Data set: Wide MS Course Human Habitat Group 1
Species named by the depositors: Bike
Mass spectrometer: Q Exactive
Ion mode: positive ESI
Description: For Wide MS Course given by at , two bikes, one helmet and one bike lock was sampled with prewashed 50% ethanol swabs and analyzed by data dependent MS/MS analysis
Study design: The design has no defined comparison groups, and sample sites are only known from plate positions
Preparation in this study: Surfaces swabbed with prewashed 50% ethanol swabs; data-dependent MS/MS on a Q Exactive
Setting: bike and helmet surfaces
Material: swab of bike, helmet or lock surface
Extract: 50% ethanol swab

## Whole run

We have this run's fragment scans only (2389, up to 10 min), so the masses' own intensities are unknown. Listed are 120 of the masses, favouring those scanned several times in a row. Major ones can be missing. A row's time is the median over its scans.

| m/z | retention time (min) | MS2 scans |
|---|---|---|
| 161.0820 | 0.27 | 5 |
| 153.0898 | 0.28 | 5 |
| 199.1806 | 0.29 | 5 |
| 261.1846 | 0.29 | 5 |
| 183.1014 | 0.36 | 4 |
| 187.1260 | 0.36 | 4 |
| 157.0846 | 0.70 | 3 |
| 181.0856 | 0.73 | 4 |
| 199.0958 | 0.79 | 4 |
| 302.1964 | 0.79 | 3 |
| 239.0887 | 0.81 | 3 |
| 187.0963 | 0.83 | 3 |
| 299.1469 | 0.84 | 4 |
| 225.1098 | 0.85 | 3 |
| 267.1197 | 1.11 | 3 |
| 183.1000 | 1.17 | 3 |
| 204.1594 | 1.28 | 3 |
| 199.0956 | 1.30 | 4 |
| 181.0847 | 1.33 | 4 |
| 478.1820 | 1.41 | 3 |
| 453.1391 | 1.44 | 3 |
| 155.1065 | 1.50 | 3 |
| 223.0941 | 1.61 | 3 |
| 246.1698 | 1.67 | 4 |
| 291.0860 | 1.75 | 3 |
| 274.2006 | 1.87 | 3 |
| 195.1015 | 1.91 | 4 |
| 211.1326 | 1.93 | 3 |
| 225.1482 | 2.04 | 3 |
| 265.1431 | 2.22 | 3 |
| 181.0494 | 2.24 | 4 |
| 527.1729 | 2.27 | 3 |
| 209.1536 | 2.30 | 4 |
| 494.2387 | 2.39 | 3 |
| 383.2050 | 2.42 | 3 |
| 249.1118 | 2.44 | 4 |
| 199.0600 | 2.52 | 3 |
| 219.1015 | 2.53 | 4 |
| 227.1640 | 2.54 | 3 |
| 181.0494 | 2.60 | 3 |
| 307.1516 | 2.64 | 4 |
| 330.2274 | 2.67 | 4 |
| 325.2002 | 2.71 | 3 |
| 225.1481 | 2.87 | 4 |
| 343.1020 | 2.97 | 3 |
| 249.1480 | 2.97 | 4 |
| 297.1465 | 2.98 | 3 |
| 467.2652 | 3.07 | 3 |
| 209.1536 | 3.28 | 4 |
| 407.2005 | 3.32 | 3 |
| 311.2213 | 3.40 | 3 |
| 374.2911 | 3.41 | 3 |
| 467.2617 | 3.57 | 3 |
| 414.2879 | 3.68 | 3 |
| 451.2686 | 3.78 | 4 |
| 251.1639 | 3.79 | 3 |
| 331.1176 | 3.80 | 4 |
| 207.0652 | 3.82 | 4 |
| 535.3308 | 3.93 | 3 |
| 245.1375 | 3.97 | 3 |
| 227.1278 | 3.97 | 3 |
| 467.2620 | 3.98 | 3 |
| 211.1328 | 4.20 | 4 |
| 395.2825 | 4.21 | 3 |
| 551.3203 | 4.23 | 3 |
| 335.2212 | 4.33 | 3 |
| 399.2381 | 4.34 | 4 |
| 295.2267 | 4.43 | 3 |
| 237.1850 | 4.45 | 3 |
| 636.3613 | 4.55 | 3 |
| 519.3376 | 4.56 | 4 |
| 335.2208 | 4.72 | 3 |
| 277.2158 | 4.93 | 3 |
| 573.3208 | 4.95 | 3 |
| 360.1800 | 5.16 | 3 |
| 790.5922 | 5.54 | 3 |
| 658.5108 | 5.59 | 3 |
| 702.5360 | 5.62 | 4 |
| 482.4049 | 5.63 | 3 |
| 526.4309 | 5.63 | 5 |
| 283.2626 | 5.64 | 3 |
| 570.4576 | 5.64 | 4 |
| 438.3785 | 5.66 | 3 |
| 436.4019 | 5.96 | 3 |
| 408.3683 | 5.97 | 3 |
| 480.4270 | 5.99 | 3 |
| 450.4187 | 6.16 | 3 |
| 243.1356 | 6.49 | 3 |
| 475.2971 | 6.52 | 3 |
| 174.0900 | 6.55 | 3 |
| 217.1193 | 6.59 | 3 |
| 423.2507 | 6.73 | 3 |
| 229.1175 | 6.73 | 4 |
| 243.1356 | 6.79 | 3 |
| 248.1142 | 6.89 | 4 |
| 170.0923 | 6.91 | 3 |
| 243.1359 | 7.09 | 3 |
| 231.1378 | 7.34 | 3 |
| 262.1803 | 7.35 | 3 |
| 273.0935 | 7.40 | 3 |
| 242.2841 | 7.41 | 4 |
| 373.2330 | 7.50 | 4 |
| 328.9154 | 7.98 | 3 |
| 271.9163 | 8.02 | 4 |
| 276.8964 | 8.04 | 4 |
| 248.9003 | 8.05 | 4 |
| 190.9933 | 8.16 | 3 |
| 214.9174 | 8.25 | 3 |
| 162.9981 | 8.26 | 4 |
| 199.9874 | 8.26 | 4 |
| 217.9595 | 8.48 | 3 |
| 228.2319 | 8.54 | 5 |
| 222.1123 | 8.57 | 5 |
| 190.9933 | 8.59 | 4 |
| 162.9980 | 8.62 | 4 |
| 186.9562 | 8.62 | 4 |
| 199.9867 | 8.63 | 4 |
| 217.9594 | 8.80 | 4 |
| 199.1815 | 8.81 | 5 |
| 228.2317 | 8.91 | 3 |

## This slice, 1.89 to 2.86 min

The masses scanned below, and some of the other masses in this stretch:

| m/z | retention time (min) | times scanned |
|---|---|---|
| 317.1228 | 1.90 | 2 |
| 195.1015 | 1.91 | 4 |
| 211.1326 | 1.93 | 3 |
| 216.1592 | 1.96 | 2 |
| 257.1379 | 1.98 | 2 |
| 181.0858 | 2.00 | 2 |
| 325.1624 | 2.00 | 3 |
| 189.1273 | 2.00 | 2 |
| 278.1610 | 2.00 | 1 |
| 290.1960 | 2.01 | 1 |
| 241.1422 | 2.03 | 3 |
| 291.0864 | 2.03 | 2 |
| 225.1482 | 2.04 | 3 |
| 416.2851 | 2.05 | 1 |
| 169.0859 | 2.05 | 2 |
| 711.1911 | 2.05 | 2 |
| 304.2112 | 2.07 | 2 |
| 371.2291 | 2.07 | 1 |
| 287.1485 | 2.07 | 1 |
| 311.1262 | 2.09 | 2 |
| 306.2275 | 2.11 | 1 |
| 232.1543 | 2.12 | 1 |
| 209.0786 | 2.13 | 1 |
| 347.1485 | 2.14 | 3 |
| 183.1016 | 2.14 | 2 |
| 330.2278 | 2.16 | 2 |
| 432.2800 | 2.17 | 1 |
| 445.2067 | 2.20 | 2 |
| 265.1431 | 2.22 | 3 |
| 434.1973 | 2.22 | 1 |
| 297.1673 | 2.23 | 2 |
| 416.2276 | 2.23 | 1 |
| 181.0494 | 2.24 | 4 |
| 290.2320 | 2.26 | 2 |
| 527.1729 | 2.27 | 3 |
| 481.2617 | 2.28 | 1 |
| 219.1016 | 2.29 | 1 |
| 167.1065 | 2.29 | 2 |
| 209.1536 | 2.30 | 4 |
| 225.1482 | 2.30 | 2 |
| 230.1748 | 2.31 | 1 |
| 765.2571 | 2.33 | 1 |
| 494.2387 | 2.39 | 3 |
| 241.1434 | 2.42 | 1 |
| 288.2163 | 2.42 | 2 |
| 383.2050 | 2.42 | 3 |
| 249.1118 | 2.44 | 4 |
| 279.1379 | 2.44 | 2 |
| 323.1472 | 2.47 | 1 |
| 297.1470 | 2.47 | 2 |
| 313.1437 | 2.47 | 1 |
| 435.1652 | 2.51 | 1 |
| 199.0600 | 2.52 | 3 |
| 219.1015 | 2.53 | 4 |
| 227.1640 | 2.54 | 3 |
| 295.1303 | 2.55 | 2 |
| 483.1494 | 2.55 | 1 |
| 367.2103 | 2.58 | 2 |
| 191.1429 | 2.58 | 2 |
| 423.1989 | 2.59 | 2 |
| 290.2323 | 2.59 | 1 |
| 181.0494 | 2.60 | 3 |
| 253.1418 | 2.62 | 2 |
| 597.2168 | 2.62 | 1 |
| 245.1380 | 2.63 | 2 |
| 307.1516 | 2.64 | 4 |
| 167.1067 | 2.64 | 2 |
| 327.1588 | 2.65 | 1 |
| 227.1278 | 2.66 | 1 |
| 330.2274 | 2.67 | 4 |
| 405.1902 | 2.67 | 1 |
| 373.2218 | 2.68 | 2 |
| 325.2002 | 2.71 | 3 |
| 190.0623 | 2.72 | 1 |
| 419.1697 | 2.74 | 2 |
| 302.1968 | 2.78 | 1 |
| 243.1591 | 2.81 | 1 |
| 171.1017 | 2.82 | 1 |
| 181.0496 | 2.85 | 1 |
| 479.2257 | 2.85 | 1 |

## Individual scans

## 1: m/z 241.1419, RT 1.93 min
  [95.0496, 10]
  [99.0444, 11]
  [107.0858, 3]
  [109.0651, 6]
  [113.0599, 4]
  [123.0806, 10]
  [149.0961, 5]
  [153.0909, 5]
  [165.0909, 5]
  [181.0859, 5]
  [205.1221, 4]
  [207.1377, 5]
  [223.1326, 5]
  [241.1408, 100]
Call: Neutral losses: H2O to 223.1326, 2 H2O to 205.1221. By mass alone: 149.0961 C10H13O+, 113.0599 C6H9O2+, 109.0651 C7H9O+, 107.0858 C8H11+, 99.0444 C5H7O2+, 95.0496 C6H7O+. Formula: undetermined. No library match.

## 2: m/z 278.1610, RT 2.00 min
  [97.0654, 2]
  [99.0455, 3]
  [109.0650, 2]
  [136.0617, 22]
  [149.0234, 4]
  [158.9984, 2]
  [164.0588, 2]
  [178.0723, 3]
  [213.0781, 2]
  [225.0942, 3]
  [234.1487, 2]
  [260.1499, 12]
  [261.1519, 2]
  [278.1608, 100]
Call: Neutral losses: H2O to 260.1499. By mass alone: 136.0617 C5H6N5+, 97.0654 C6H9O+. Often a marker: 136.0617 (protonated adenine); isomers are possible. Ranked ion formulas (unconfirmed): C13H20N5O2+ 0.21. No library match.

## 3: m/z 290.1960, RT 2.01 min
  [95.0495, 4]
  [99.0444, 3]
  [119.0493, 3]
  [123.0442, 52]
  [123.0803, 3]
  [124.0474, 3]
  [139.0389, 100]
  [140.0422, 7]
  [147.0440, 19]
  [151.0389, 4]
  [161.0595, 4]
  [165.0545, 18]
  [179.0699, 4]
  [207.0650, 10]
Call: Ion formula probably C14H28NO5+. This ion alone may not settle the call. (p = 0.57).
Fragment ions: 123.0442 C7H7O2+; 139.0389 C7H7O3+; 147.0440 C9H7O2+

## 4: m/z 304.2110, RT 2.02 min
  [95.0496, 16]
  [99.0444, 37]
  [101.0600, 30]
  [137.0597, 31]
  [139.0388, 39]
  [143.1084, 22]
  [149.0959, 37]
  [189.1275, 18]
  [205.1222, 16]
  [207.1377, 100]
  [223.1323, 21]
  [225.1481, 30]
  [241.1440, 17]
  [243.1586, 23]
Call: Likely formula C15H26O5 ([M+NH4]+, ion C15H30NO5+). This scan alone may not settle the call. (p = 0.75).
Fragment ions: 95.0496 C6H7O+; 99.0444 C5H7O2+; 101.0600 C5H9O2+; 137.0597 C8H9O2+; 139.0388 C7H7O3+; 149.0959 C10H13O+; 189.1275 C13H17O+; 205.1222 C13H17O2+; 207.1377 C13H19O2+; 223.1323 C13H19O3+; 225.1481 C13H21O3+; 241.1440 C13H21O4+; 243.1586 C13H23O4+ loss of C2H7NO

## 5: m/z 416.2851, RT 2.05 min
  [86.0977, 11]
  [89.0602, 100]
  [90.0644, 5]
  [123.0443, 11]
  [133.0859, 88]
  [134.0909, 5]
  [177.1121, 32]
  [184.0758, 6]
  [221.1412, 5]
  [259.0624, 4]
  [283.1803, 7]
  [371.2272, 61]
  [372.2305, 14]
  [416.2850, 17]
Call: Likely formula C18H38O9 ([M+NH4]+, ion C18H42NO9+). (p = 0.82).
Fragment ions: 89.0602 C4H9O2+; 123.0443 C7H7O2+; 133.0859 C6H13O3+; 177.1121 C8H17O4+; 371.2272 C16H35O9+ loss of C2H7N; 416.2850 precursor
Ranked candidates for C18H38O9 [M+NH4]+: 3,6,9,12,15,18,21,24-octaoxahexacosan-1-ol, CCOCCOCCOCCOCCOCCOCCOCCOCCO 41%; not listed 59%

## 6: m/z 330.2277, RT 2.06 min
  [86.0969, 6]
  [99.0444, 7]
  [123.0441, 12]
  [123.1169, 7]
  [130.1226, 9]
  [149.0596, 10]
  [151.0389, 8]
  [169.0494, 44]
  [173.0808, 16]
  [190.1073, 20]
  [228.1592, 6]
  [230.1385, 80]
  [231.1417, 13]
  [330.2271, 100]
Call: Likely formula C17H31NO5 ([M+H]+, ion C17H32NO5+). This scan alone may not settle the call. (p = 0.73).
Fragment ions: 86.0969 C5H12N+; 99.0444 C5H7O2+; 123.0441 C7H7O2+; 123.1169 C9H15+; 130.1226 C7H16NO+; 149.0596 C9H9O2+; 151.0389 C8H7O3+; 169.0494 C8H9O4+; 173.0808 C8H13O4+; 190.1073 C8H16NO4+; 228.1592 C12H22NO3+; 230.1385 C11H20NO4+; 330.2271 precursor
Ranked candidates for C17H31NO5 [M+H]+: CCOC(=O)CCC(=O)OCCN1C(C)(C)CC(O)CC1(C)C (in silico) 11%; CCOC(=O)CCC(=O)OC(C)N1C(C)(C)CC(O)CC1(C)C 6%; not listed 83%

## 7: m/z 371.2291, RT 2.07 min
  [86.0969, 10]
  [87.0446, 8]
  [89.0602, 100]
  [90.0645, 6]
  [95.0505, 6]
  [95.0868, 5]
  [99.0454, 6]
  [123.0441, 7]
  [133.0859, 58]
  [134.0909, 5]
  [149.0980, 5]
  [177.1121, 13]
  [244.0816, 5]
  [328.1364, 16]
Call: By mass alone: 133.0859 C6H13O3+, 123.0441 C7H7O2+, 89.0602 C4H9O2+, 87.0446 C4H7O2+, 86.0969 C5H12N+. Often a marker: 133.0859 (polyethylene glycol unit), 89.0602 (polyethylene glycol unit); isomers are possible. Formula: undetermined. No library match.

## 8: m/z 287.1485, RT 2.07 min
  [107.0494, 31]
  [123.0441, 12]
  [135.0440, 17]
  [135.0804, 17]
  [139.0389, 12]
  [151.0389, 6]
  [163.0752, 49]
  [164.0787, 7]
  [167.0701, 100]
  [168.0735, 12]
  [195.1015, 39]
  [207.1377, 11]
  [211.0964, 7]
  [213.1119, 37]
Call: Likely formula C14H22O6 ([M+H]+, ion C14H23O6+). (p = 0.88).
Fragment ions: 107.0494 C7H7O+; 123.0441 C7H7O2+; 135.0440 C8H7O2+; 139.0389 C7H7O3+; 151.0389 C8H7O3+; 167.0701 C9H11O3+; 195.1015 C11H15O3+ loss of C3H8O3; 207.1377 C13H19O2+ loss of CH4O4; 211.0964 C11H15O4+ loss of C3H8O2; 213.1119 C11H17O4+ loss of C3H6O2
Ranked candidates for C14H22O6 [M+H]+: COc1cc(CCCO)cc(OC)c1OC(CO)CO 14%; not listed 86%

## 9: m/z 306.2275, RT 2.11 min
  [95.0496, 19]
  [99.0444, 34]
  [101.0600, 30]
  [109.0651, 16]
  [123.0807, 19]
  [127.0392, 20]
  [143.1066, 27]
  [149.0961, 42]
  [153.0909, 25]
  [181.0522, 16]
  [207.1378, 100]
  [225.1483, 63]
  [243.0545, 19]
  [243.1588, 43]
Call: Likely formula C15H28O5 ([M+NH4]+, ion C15H32NO5+). (p = 0.84).
Fragment ions: 95.0496 C6H7O+; 99.0444 C5H7O2+; 101.0600 C5H9O2+; 109.0651 C7H9O+; 127.0392 C6H7O3+; 143.1066 C8H15O2+; 149.0961 C10H13O+; 153.0909 C9H13O2+; 207.1378 C13H19O2+; 225.1483 C13H21O3+; 243.1588 C13H23O4+

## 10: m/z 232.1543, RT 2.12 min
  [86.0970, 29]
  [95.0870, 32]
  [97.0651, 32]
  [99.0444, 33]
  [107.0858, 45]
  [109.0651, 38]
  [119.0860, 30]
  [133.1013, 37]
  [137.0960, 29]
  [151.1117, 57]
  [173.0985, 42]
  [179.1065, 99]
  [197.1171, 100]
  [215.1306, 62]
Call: Ion formula C11H22NO4+; adduct and structure open.

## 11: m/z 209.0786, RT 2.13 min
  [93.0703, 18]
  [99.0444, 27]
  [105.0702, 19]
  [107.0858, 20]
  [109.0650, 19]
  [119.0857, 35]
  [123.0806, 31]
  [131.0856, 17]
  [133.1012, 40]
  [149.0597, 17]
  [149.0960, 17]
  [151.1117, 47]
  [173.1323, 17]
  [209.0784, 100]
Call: By mass alone: 109.0650 C7H9O+, 107.0858 C8H11+, 99.0444 C5H7O2+, 93.0703 C7H9+. Formula: undetermined. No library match.

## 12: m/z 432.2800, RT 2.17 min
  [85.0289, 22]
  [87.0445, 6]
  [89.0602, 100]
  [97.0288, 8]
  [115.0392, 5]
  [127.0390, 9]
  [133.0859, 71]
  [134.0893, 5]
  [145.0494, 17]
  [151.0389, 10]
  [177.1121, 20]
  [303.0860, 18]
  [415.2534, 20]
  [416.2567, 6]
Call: Likely Nonaethylene glycol, OCCOCCOCCOCCOCCOCCOCCOCCOCCO (C18H38O10, [M+NH4]+). (p = 0.83).
Fragment ions: 85.0289 C4H5O2+; 87.0445 C4H7O2+; 89.0602 C4H9O2+ (*CCOCCO); 97.0288 C5H5O2+; 115.0392 C5H7O3+; 127.0390 C6H7O3+; 133.0859 C6H13O3+ (*CCOCCOCCO); 145.0494 C6H9O4+; 151.0389 C8H7O3+; 177.1121 C8H17O4+ (*CCOCCOCCOCCO); 415.2534 C18H39O10+ loss of NH3
Ranked candidates for C18H38O10 [M+NH4]+: Nonaethylene glycol, OCCOCCOCCOCCOCCOCCOCCOCCOCCO 83%; not listed 17%

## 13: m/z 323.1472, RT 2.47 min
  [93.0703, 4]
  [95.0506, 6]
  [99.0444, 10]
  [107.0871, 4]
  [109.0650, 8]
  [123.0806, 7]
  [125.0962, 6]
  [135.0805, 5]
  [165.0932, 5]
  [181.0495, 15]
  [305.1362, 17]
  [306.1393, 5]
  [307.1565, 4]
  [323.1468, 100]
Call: Likely formula C15H24O6 ([M+Na]+, ion C15H24NaO6+). (p = 0.86).
Fragment ions: 93.0703 C7H9+; 99.0444 C5H7O2+; 109.0650 C7H9O+; 181.0495 C9H9O4+; 305.1362 C15H22NaO5+ loss of H2O; 323.1468 precursor

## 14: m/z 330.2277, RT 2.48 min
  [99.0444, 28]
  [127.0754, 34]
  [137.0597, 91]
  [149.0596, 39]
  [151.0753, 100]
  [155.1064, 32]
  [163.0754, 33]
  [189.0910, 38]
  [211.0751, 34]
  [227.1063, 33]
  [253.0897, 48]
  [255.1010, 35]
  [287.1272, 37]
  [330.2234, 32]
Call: Ion formula probably C17H32NO5+. This scan alone may not settle the call. (p = 0.73).
Fragment ions: 99.0444 C5H7O2+; 127.0754 C7H11O2+; 137.0597 C8H9O2+; 149.0596 C9H9O2+; 151.0753 C9H11O2+; 155.1064 C9H15O2+; 163.0754 C10H11O2+

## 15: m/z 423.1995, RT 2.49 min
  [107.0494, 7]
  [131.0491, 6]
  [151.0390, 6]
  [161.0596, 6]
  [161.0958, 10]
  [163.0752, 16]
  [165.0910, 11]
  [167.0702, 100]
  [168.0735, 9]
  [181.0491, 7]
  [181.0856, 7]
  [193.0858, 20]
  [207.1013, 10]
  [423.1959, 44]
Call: By mass alone: 107.0494 C7H7O+. Ranked ion formulas (unconfirmed): C20H32NaO8+ 0.09. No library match. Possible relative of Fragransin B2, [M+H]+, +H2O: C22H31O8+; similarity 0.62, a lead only.

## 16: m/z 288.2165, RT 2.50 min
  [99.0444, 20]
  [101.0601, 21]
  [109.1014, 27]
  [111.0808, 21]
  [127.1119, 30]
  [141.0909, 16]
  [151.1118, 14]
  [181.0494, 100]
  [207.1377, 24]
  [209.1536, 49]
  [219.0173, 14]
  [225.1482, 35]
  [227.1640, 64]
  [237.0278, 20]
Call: Ion formula probably C15H30NO4+. (p = 0.62).
Fragment ions: 99.0444 C5H7O2+; 101.0601 C5H9O2+; 109.1014 C8H13+; 111.0808 C7H11O+; 127.1119 C8H15O+; 141.0909 C8H13O2+; 151.1118 C10H15O+; 207.1377 C13H19O2+; 209.1536 C13H21O2+; 225.1482 C13H21O3+; 227.1640 C13H23O3+ loss of C2H7NO

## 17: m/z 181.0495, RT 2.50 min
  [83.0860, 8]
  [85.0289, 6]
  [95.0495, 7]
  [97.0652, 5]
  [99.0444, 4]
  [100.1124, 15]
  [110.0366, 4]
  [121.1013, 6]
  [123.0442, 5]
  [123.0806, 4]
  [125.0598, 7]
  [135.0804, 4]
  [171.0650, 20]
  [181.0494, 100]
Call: [M+H-H2O]+ of C9H10O5; best candidate, uncertain: Syringic acid, COc1cc(C(=O)O)cc(OC)c1O.

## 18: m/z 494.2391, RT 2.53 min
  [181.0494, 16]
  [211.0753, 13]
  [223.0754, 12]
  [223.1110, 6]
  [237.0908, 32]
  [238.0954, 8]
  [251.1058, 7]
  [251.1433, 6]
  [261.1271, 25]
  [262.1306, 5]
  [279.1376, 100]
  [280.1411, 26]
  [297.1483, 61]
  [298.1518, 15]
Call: Ion formula C25H36NO9+; adduct and structure open. (p = 1.00).
Fragment ions: 181.0494 C9H9O4+; 211.0753 C14H11O2+; 223.0754 C15H11O2+; 223.1110 C16H15O+; 237.0908 C16H13O2+; 251.1058 C17H15O2+; 251.1433 C18H19O+; 261.1271 C19H17O+; 297.1483 C19H21O3+

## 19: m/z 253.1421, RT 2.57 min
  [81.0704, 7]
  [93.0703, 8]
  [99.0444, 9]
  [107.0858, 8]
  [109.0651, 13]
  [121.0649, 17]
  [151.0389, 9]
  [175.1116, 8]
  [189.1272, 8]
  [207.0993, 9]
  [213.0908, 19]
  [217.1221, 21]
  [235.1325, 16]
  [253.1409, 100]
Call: Neutral losses: H2O to 235.1325, 2 H2O to 217.1221, CH2O2 + H2O to 189.1272. By mass alone: 121.0649 C8H9O+, 109.0651 C7H9O+, 107.0858 C8H11+, 99.0444 C5H7O2+, 93.0703 C7H9+, 81.0704 C6H9+. Formula: undetermined. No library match.

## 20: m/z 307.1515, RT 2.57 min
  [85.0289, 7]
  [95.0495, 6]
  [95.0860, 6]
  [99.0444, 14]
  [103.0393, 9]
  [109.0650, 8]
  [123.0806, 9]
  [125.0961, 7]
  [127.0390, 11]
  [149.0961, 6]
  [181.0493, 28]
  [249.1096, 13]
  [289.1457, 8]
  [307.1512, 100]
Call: Likely formula C15H24O5 ([M+Na]+, ion C15H24NaO5+). (p = 0.80).
Fragment ions: 85.0289 C4H5O2+; 95.0495 C6H7O+; 95.0860 C7H11+; 99.0444 C5H7O2+; 103.0393 C4H7O3+; 109.0650 C7H9O+; 127.0390 C6H7O3+; 149.0961 C10H13O+; 181.0493 C9H9O4+; 249.1096 C12H18NaO4+ loss of C3H6O; 307.1512 precursor

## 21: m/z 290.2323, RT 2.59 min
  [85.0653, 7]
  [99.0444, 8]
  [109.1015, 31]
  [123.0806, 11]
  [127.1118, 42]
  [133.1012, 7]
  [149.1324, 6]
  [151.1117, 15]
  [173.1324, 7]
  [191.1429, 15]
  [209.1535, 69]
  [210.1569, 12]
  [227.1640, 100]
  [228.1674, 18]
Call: Likely formula C15H28O4 ([M+NH4]+, ion C15H32NO4+). (p = 0.86).
Fragment ions: 85.0653 C5H9O+; 99.0444 C5H7O2+; 109.1015 C8H13+; 127.1118 C8H15O+; 133.1012 C10H13+; 149.1324 C11H17+; 151.1117 C10H15O+; 173.1324 C13H17+; 191.1429 C13H19O+; 209.1535 C13H21O2+; 227.1640 C13H23O3+

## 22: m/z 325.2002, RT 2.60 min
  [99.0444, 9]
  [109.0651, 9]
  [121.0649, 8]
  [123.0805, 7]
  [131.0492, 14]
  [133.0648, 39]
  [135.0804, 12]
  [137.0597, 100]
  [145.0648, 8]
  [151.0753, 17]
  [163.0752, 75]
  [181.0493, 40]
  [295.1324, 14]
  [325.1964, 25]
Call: Ion formula probably C18H29O5+. This scan alone may not settle the call. (p = 0.81).
Fragment ions: 99.0444 C5H7O2+; 109.0651 C7H9O+; 121.0649 C8H9O+; 131.0492 C9H7O+; 133.0648 C9H9O+; 137.0597 C8H9O2+; 145.0648 C10H9O+; 151.0753 C9H11O2+; 163.0752 C10H11O2+; 181.0493 C9H9O4+

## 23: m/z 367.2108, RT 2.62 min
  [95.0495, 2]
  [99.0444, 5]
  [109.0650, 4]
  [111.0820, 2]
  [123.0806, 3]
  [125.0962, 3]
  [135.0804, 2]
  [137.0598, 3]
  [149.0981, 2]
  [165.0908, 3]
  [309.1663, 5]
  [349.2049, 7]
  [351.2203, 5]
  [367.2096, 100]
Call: Ion formula probably C18H32NaO6+. (p = 0.77).
Fragment ions: 95.0495 C6H7O+; 99.0444 C5H7O2+; 109.0650 C7H9O+; 137.0598 C8H9O2+; 165.0908 C10H13O2+; 309.1663 C15H26NaO5+ loss of C3H6O; 367.2096 precursor

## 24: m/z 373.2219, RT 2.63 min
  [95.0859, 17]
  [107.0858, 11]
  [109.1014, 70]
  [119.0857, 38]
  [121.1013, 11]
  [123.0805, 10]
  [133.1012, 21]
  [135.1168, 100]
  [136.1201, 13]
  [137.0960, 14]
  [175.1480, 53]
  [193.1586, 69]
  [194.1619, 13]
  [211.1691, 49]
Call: Likely formula C19H32O7 ([M+H]+, ion C19H33O7+). (p = 0.98).
Fragment ions: 95.0859 C7H11+; 107.0858 C8H11+; 109.1014 C8H13+; 119.0857 C9H11+; 133.1012 C10H13+; 135.1168 C10H15+; 137.0960 C9H13O+; 175.1480 C13H19+; 193.1586 C13H21O+; 211.1691 C13H23O2+
Ranked candidates for C19H32O7 [M+H]+: CC1=CC(=O)CC(C)(C)C1CCC(C)OC1OC(CO)C(O)C(O)C1O 12%; not listed 88%

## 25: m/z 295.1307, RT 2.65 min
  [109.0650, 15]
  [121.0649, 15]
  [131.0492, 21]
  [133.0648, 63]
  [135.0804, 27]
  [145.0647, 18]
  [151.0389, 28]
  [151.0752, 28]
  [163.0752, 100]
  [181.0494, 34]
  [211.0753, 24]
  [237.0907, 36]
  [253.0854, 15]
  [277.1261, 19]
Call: By mass alone: 121.0649 C8H9O+, 109.0650 C7H9O+. Formula: undetermined. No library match.

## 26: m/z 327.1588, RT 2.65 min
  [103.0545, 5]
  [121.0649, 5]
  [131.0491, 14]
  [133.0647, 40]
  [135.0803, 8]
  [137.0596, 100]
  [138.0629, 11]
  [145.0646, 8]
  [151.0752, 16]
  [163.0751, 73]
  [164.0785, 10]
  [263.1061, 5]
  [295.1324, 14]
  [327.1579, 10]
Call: Ion formula C20H23O4+; adduct and structure open. (p = 1.00).
Fragment ions: 103.0545 C8H7+; 121.0649 C8H9O+; 131.0491 C9H7O+; 133.0647 C9H9O+; 137.0596 C8H9O2+; 145.0646 C10H9O+; 151.0752 C9H11O2+; 163.0751 C10H11O2+; 263.1061 C18H15O2+; 295.1324 C19H19O3+ loss of CH4O; 327.1579 precursor

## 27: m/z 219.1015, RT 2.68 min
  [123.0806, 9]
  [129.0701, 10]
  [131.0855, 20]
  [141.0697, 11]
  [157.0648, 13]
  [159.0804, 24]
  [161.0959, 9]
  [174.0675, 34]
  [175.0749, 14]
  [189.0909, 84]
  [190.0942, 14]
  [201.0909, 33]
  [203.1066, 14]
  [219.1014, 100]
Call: Ion formula C13H15O3+; adduct and structure open. (p = 1.00).
Fragment ions: 129.0701 C10H9+ loss of C3H6O3; 131.0855 C10H11+ loss of C3H4O3; 141.0697 C11H9+ loss of C2H6O3; 157.0648 C11H9O+ loss of C2H6O2; 159.0804 C11H11O+ loss of C2H4O2; 161.0959 C11H13O+ loss of C2H2O2; 174.0675 C11H10O2+•; 175.0749 C11H11O2+ loss of C2H4O; 189.0909 C12H13O2+ loss of CH2O; 201.0909 C13H13O2+ loss of H2O; 219.1014 precursor

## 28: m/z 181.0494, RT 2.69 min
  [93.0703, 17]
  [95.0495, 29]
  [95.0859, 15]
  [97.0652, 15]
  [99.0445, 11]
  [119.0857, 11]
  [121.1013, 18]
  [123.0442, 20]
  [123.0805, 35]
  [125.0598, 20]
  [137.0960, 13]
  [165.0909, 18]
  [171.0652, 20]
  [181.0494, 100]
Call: Ion formula C9H9O4+; adduct and structure open.

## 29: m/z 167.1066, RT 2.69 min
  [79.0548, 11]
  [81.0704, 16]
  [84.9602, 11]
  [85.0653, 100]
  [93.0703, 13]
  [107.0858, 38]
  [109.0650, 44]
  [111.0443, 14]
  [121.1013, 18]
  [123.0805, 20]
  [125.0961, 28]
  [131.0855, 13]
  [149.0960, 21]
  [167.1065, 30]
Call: Ion formula C10H15O2+; adduct and structure open. (p = 1.00).
Fragment ions: 79.0548 C6H7+ loss of C4H8O2; 81.0704 C6H9+ loss of C4H6O2; 85.0653 C5H9O+ loss of C5H6O; 93.0703 C7H9+ loss of C3H6O2; 107.0858 C8H11+ loss of C2H4O2; 109.0650 C7H9O+ loss of C3H6O; 111.0443 C6H7O2+ loss of C4H8; 131.0855 C10H11+ loss of 2 H2O; 149.0960 C10H13O+ loss of H2O; 167.1065 precursor

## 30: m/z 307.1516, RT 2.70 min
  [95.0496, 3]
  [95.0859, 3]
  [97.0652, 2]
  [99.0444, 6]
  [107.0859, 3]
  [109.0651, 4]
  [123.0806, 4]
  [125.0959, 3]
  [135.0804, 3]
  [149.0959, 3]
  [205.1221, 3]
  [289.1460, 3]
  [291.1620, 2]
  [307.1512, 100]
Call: Likely formula C15H24O5 ([M+Na]+, ion C15H24NaO5+). (p = 0.88).
Fragment ions: 95.0496 C6H7O+; 95.0859 C7H11+; 97.0652 C6H9O+; 99.0444 C5H7O2+; 107.0859 C8H11+; 109.0651 C7H9O+; 149.0959 C10H13O+; 205.1221 C13H17O2+; 307.1512 precursor

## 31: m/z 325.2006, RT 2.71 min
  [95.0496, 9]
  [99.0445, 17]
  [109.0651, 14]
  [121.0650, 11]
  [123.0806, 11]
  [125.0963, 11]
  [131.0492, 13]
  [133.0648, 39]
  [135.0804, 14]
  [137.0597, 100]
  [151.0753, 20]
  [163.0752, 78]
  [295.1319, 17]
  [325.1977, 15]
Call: Likely formula C18H28O5 ([M+H]+, ion C18H29O5+). This scan alone may not settle the call. (p = 0.77).
Fragment ions: 95.0496 C6H7O+; 99.0445 C5H7O2+; 109.0651 C7H9O+; 121.0650 C8H9O+; 131.0492 C9H7O+; 133.0648 C9H9O+; 137.0597 C8H9O2+; 151.0753 C9H11O2+; 163.0752 C10H11O2+; 325.1977 precursor

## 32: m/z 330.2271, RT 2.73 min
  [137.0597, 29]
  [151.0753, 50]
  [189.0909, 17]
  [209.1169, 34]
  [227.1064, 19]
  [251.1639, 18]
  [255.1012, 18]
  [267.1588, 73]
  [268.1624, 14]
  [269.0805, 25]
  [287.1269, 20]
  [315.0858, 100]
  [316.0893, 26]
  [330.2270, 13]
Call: Likely formula C17H28O5 ([M+NH4]+, ion C17H32NO5+). Much of the strong signal is not assigned to this ion.

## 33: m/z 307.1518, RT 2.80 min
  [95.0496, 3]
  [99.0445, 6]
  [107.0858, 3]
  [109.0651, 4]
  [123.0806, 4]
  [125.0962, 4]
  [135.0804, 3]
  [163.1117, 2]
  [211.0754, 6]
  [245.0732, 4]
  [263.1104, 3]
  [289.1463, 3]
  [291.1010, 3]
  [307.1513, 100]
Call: Likely formula C15H24O5 ([M+Na]+, ion C15H24NaO5+). (p = 0.86).
Fragment ions: 95.0496 C6H7O+; 99.0445 C5H7O2+; 107.0858 C8H11+; 109.0651 C7H9O+; 163.1117 C11H15O+; 307.1513 precursor

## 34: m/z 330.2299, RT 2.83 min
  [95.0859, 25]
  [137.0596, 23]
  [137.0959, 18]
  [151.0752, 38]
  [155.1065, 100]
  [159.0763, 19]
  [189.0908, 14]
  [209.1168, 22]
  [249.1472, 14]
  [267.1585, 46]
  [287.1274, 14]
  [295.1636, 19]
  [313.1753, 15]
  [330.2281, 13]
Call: By mass alone: 137.0959 C9H13O+, 95.0859 C7H11+. Formula: undetermined. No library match.

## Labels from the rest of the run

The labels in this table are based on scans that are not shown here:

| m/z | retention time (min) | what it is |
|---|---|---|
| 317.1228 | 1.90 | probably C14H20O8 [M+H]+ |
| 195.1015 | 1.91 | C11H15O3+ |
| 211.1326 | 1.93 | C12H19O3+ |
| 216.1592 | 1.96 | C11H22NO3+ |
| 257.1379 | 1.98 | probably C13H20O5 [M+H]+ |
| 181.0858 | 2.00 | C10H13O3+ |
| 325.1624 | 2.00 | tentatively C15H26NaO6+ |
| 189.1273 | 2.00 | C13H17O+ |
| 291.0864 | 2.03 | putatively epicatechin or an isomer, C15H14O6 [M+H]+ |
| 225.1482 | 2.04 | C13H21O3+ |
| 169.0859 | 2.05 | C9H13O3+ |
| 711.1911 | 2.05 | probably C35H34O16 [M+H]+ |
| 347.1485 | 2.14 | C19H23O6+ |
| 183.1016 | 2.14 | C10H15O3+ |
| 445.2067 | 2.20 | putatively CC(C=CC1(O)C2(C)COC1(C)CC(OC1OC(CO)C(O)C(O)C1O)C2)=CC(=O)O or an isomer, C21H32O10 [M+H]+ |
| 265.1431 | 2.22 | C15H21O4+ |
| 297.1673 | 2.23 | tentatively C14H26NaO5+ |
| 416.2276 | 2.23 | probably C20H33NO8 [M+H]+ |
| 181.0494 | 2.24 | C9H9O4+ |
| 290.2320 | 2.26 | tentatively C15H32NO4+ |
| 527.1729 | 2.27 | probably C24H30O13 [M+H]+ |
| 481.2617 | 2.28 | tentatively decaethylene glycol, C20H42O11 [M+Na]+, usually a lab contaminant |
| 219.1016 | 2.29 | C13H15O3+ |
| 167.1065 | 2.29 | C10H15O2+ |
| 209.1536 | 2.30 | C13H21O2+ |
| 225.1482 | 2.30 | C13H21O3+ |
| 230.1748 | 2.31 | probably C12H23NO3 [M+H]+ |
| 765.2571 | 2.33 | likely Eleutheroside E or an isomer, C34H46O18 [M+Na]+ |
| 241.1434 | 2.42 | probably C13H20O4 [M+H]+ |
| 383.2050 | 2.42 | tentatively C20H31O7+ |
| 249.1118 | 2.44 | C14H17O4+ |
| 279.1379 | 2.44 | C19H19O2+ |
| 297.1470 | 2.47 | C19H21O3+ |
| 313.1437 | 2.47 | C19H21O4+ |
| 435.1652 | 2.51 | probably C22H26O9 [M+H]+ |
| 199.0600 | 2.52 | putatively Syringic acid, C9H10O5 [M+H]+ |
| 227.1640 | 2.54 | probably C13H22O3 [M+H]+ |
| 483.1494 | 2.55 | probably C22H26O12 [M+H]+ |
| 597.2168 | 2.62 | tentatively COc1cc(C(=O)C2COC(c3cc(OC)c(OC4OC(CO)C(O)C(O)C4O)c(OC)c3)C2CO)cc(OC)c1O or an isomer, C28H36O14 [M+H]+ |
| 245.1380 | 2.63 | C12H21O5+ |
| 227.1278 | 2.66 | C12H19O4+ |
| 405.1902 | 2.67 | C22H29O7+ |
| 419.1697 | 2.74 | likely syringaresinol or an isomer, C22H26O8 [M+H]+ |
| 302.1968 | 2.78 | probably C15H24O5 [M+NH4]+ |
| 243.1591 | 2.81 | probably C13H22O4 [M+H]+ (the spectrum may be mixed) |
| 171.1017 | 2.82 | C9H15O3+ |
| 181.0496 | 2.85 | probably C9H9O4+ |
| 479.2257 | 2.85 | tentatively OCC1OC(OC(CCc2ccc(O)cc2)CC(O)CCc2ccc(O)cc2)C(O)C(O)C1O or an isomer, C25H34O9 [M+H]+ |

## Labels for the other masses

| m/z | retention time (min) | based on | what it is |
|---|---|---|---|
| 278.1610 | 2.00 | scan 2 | unknown |
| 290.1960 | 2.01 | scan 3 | tentatively C14H28NO5+ |
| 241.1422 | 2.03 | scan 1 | unknown |
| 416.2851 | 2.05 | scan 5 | probably C18H38O9 [M+NH4]+ |
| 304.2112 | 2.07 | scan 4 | probably C15H26O5 [M+NH4]+ |
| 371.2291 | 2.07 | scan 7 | unknown |
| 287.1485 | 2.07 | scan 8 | probably C14H22O6 [M+H]+ |
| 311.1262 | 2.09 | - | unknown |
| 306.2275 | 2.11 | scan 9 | probably C15H28O5 [M+NH4]+ |
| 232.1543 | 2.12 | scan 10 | probably C11H22NO4+ |
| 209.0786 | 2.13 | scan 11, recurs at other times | unknown (perhaps background, or a peak's tail) |
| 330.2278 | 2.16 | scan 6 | probably C17H31NO5 [M+H]+ |
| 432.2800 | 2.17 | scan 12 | likely Nonaethylene glycol, C18H38O10 [M+NH4]+, usually a lab contaminant |
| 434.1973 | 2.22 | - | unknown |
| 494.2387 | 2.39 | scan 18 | C25H36NO9+ |
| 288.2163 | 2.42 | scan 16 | tentatively C15H30NO4+ |
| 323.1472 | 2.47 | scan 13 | probably C15H24O6 [M+Na]+ |
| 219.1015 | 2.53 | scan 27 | C13H15O3+ |
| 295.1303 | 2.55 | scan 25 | unknown |
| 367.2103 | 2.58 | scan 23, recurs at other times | tentatively C18H32NaO6+ (perhaps background, or a peak's tail) |
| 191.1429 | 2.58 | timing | probably [M+H-2H2O]+ of the molecule that gives 227.1640 (C13H22O3) |
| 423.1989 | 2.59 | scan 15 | unknown |
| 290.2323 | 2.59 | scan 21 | probably C15H28O4 [M+NH4]+ |
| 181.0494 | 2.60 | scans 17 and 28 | tentatively Syringic acid, C9H10O5 [M+H-H2O]+ |
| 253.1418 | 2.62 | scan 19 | unknown |
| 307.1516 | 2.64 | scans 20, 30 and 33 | probably C15H24O5 [M+Na]+ |
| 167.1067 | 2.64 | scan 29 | C10H15O2+ |
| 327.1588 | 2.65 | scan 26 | C20H23O4+ |
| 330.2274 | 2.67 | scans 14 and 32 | probably C17H28O5 [M+NH4]+ (the spectrum may be mixed) |
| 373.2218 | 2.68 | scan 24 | probably C19H32O7 [M+H]+ |
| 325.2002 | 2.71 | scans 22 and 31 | probably C18H28O5 [M+H]+ |
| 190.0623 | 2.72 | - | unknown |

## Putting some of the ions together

- At 2.54 min, 2 masses probably come from one molecule, C13H22O3: 227.1640 [M+H]+ and 191.1429 [M+H-2H2O]+.